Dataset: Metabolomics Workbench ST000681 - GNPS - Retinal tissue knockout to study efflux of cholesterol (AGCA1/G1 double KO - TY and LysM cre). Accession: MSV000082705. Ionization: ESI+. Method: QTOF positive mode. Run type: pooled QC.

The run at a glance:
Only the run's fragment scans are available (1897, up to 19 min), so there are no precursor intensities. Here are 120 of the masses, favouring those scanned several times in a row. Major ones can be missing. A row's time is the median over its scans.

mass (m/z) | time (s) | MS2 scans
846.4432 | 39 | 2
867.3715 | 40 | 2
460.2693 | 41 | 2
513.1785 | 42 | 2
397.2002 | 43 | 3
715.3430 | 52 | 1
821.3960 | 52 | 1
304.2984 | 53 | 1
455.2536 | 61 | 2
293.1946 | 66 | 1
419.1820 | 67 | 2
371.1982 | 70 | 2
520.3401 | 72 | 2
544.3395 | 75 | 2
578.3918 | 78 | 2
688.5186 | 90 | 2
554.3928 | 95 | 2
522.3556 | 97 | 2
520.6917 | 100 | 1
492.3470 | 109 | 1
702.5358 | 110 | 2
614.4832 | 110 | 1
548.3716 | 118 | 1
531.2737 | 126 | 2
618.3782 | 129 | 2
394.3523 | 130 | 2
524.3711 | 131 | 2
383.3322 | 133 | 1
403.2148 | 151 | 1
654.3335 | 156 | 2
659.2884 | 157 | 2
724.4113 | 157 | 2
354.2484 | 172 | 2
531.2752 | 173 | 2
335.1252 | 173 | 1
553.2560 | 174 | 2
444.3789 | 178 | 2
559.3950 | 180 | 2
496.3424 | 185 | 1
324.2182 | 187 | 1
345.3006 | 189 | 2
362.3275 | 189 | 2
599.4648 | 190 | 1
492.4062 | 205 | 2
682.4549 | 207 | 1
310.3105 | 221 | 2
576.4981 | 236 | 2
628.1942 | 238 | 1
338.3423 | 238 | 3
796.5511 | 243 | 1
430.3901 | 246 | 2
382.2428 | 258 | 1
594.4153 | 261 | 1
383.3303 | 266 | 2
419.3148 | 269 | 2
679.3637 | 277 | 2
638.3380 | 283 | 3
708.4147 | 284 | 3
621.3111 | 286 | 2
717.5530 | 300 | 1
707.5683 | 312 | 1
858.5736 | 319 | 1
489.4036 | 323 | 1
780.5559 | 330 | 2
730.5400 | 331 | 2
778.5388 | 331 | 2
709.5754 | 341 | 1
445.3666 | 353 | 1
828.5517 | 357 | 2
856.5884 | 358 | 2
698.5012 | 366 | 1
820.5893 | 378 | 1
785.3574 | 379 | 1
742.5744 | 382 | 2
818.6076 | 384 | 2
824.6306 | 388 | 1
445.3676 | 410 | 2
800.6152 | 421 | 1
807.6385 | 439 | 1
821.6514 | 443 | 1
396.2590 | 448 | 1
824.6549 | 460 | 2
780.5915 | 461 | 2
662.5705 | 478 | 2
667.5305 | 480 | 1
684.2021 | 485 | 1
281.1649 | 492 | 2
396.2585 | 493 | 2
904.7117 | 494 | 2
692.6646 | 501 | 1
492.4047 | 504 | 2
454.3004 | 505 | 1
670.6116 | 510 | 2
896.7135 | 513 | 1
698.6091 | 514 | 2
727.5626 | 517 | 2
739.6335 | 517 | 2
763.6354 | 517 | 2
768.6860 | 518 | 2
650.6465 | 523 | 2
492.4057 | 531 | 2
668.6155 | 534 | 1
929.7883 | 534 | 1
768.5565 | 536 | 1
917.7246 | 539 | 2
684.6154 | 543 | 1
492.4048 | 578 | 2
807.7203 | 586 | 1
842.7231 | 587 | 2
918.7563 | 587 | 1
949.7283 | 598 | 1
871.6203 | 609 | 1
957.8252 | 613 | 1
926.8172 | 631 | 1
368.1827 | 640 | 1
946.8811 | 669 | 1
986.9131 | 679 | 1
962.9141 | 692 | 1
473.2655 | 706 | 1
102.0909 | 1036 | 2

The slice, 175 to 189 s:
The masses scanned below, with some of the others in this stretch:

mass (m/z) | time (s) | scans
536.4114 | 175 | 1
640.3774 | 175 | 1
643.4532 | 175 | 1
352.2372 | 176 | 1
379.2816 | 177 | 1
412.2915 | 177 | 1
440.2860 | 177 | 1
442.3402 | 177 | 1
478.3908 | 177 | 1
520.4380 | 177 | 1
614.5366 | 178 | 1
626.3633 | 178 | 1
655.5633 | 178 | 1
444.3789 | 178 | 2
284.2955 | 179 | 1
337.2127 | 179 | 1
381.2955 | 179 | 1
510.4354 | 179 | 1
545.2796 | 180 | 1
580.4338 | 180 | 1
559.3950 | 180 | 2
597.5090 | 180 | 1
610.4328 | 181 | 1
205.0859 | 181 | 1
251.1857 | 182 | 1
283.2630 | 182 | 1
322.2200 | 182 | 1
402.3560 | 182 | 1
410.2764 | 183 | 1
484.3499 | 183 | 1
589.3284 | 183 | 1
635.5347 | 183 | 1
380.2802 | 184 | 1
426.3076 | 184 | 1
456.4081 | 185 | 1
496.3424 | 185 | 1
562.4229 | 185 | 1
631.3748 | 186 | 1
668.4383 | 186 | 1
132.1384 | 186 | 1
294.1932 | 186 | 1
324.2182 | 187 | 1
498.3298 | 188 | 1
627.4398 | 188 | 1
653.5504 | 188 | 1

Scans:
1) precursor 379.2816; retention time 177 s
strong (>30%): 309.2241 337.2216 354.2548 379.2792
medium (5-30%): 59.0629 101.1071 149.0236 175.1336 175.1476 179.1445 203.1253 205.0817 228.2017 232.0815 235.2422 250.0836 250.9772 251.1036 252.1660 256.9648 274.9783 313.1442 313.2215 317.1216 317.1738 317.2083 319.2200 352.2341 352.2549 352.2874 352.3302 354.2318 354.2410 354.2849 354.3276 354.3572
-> Ion formula probably C21H40NaO4+. This ion alone may not settle the call. Some main peaks are unassigned, so the spectrum may be mixed.

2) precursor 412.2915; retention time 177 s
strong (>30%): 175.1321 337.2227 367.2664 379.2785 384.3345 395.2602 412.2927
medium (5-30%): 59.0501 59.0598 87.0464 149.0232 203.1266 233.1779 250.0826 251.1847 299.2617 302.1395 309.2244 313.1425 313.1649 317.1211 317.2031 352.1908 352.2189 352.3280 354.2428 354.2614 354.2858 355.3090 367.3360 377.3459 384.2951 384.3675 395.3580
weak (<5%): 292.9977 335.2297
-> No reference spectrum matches. No confident formula. Precursor loses CO to 384.2951. By mass alone: 59.0598 C2H7N2+.

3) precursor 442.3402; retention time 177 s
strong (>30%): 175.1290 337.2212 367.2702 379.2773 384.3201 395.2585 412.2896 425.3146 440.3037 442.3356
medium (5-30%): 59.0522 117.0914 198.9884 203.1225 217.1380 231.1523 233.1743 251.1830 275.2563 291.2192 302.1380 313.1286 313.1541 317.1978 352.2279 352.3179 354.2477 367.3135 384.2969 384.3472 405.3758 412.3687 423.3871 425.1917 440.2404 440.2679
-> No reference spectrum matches. No confident formula. By mass alone: 117.0914 C6H13O2+.

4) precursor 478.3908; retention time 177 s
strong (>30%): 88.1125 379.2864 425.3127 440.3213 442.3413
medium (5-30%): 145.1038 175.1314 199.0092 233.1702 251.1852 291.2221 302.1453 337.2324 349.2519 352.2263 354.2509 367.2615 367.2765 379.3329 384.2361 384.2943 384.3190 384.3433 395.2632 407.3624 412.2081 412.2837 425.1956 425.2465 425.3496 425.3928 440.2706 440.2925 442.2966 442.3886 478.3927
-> Ion formula probably C29H52NO4+. A better scan would help confirm this. Some main peaks are unassigned, so the spectrum may be mixed.

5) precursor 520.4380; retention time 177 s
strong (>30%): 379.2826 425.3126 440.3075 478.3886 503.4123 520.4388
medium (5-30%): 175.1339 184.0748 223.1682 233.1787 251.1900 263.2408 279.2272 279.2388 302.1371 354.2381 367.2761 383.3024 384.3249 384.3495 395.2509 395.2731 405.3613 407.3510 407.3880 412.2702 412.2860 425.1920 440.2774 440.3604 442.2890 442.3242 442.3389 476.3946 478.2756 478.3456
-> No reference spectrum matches. No confident formula. Precursor loses NH3 to 503.4123, C3H6 to 478.3886.

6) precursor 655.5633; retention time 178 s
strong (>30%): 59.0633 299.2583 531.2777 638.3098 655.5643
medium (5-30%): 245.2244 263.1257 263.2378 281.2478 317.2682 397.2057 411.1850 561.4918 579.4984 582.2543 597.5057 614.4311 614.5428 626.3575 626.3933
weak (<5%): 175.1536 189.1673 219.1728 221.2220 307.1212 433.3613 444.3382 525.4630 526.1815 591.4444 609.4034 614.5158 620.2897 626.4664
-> Ion formula probably C38H75N2O6+. This ion alone may not settle the call.

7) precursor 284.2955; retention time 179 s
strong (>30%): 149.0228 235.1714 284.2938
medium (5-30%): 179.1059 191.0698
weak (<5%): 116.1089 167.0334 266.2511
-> Ion formula probably C18H38NO+. Some main peaks are unassigned, so the spectrum may be mixed.

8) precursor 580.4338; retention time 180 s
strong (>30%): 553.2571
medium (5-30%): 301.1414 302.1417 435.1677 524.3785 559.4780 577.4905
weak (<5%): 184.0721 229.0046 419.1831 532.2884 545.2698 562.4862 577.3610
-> Ion formula probably C30H63NO7P+. Some main peaks are unassigned, so the spectrum may be mixed.

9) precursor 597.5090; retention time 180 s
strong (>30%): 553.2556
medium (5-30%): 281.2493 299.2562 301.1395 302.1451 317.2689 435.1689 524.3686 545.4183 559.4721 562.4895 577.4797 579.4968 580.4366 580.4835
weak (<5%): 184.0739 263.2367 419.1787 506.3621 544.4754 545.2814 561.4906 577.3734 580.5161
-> Ion formula probably C36H69O6+. This ion alone may not settle the call. Some main peaks are unassigned, so the spectrum may be mixed.

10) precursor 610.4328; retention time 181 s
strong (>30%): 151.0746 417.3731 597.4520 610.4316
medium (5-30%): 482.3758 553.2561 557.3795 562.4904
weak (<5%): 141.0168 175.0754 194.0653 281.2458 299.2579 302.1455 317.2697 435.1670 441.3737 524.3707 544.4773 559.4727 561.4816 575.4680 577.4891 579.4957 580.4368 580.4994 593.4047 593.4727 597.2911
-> Likely formula C34H56O8 ([M+NH4]+, ion C34H60NO8+). A better scan would help confirm this. (p = 0.91).
Candidates for C34H56O8 [M+NH4]+, with the chance of each:
  Cc1c(OC2OC(C(=O)O)C(O)C(O)C2O)cc2c(c1C)OC(C)(CCCC(C)CCCC(C)CCCC(C)C)CC2 (in silico) (0.16)
  not listed (0.84)
Fragment ions:
  610.4316: C34H60NO8+ precursor
  593.4047: C34H57O8+
  482.3758: C32H50O3+•
  441.3737: C30H49O2+
  417.3731: C28H49O2+
  299.2579: C18H35O3+
  175.0754: C11H11O2+
  151.0746: C9H11O2+

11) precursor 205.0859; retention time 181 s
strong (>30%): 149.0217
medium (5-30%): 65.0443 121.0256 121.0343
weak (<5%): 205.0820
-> Composition C12H13O3+; not identified further. A better scan would help confirm this. Some main peaks are unassigned, so the spectrum may be mixed.

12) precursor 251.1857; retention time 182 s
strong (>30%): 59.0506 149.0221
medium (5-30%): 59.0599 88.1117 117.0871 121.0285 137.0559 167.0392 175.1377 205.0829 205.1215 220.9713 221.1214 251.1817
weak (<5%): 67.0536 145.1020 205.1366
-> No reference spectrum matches. No confident formula. By mass alone: 88.1117 C5H14N+, 59.0599 C2H7N2+.

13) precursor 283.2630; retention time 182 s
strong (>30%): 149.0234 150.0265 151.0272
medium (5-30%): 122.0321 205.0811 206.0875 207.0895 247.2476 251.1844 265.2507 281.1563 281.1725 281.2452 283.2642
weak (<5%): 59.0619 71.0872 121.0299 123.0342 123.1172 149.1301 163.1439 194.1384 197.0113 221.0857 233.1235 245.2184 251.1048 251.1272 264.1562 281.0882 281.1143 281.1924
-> Composition C18H35O2+; not identified further. A better scan would help confirm this. Some main peaks are unassigned, so the spectrum may be mixed.

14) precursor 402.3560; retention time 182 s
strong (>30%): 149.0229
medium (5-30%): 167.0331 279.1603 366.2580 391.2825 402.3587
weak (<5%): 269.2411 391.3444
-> Ion formula probably C23H48NO4+. A better scan would help confirm this.

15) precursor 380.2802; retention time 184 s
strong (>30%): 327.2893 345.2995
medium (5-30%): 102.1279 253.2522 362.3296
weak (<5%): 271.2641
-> Ion formula probably C22H38NO4+. A better scan would help confirm this. Some main peaks are unassigned, so the spectrum may be mixed.

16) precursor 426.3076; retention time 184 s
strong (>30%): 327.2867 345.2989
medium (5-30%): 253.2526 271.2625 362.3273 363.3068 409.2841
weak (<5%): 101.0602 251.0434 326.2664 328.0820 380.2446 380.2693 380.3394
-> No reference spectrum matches. No confident formula.

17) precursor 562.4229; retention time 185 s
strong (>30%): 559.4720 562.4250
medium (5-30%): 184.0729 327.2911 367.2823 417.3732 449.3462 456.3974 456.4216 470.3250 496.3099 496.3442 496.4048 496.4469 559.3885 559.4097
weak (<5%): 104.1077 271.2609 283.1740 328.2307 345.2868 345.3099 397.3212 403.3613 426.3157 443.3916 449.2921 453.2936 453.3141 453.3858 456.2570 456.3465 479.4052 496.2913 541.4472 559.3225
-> Ion formula probably C30H61NO6P+.

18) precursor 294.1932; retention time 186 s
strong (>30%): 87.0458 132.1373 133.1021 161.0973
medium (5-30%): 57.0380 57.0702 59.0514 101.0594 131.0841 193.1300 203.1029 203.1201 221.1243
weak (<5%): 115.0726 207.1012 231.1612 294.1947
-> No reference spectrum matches. No confident formula. By mass alone: 132.1373 C7H18NO+, 57.0702 C4H9+.

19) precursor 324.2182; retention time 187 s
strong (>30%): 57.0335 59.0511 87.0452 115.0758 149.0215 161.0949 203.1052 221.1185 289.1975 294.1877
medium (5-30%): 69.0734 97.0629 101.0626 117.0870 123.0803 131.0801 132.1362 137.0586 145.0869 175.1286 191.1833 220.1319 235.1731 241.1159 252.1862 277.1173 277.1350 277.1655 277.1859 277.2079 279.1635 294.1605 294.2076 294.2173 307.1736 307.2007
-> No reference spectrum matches. No confident formula. Precursor loses CH2O to 294.2076. By mass alone: 123.0803 C8H11O+, 115.0758 C6H11O2+, 57.0335 C3H5O+.

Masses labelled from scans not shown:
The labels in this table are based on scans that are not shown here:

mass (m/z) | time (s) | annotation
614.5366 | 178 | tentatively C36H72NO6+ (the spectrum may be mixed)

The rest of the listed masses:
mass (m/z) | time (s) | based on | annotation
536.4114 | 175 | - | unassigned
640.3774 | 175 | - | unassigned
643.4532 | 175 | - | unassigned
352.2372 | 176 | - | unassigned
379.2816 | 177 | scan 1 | tentatively C21H40NaO4+ (the spectrum may be mixed)
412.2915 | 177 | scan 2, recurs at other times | unassigned (perhaps background, or a peak's tail)
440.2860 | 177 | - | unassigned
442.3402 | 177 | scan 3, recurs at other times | unassigned (perhaps background, or a peak's tail)
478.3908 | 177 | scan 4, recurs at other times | tentatively C29H52NO4+ (the spectrum may be mixed) (perhaps background, or a peak's tail)
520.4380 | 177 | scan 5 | unassigned
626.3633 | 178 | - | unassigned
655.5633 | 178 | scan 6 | tentatively C38H75N2O6+
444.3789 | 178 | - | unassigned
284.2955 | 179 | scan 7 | tentatively C18H38NO+ (the spectrum may be mixed)
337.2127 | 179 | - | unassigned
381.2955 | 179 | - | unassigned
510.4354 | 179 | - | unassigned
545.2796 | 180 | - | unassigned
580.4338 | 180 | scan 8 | tentatively C30H63NO7P+ (the spectrum may be mixed)
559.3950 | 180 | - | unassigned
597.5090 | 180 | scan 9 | tentatively C36H69O6+ (the spectrum may be mixed)
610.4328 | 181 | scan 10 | probably C34H56O8 [M+NH4]+
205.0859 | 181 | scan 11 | probably C12H13O3+ (the spectrum may be mixed)
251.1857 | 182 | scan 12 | unassigned
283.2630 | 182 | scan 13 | probably C18H35O2+ (the spectrum may be mixed)
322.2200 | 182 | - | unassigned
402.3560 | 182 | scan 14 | tentatively C23H48NO4+
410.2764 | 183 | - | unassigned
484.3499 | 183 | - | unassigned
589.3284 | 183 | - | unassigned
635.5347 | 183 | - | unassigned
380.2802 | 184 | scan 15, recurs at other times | tentatively C22H38NO4+ (the spectrum may be mixed) (perhaps background, or a peak's tail)
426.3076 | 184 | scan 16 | unassigned
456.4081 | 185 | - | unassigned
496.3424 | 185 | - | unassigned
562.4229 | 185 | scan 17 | tentatively C30H61NO6P+
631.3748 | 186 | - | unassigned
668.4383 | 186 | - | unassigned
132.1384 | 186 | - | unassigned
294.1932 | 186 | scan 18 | unassigned
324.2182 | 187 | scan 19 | unassigned
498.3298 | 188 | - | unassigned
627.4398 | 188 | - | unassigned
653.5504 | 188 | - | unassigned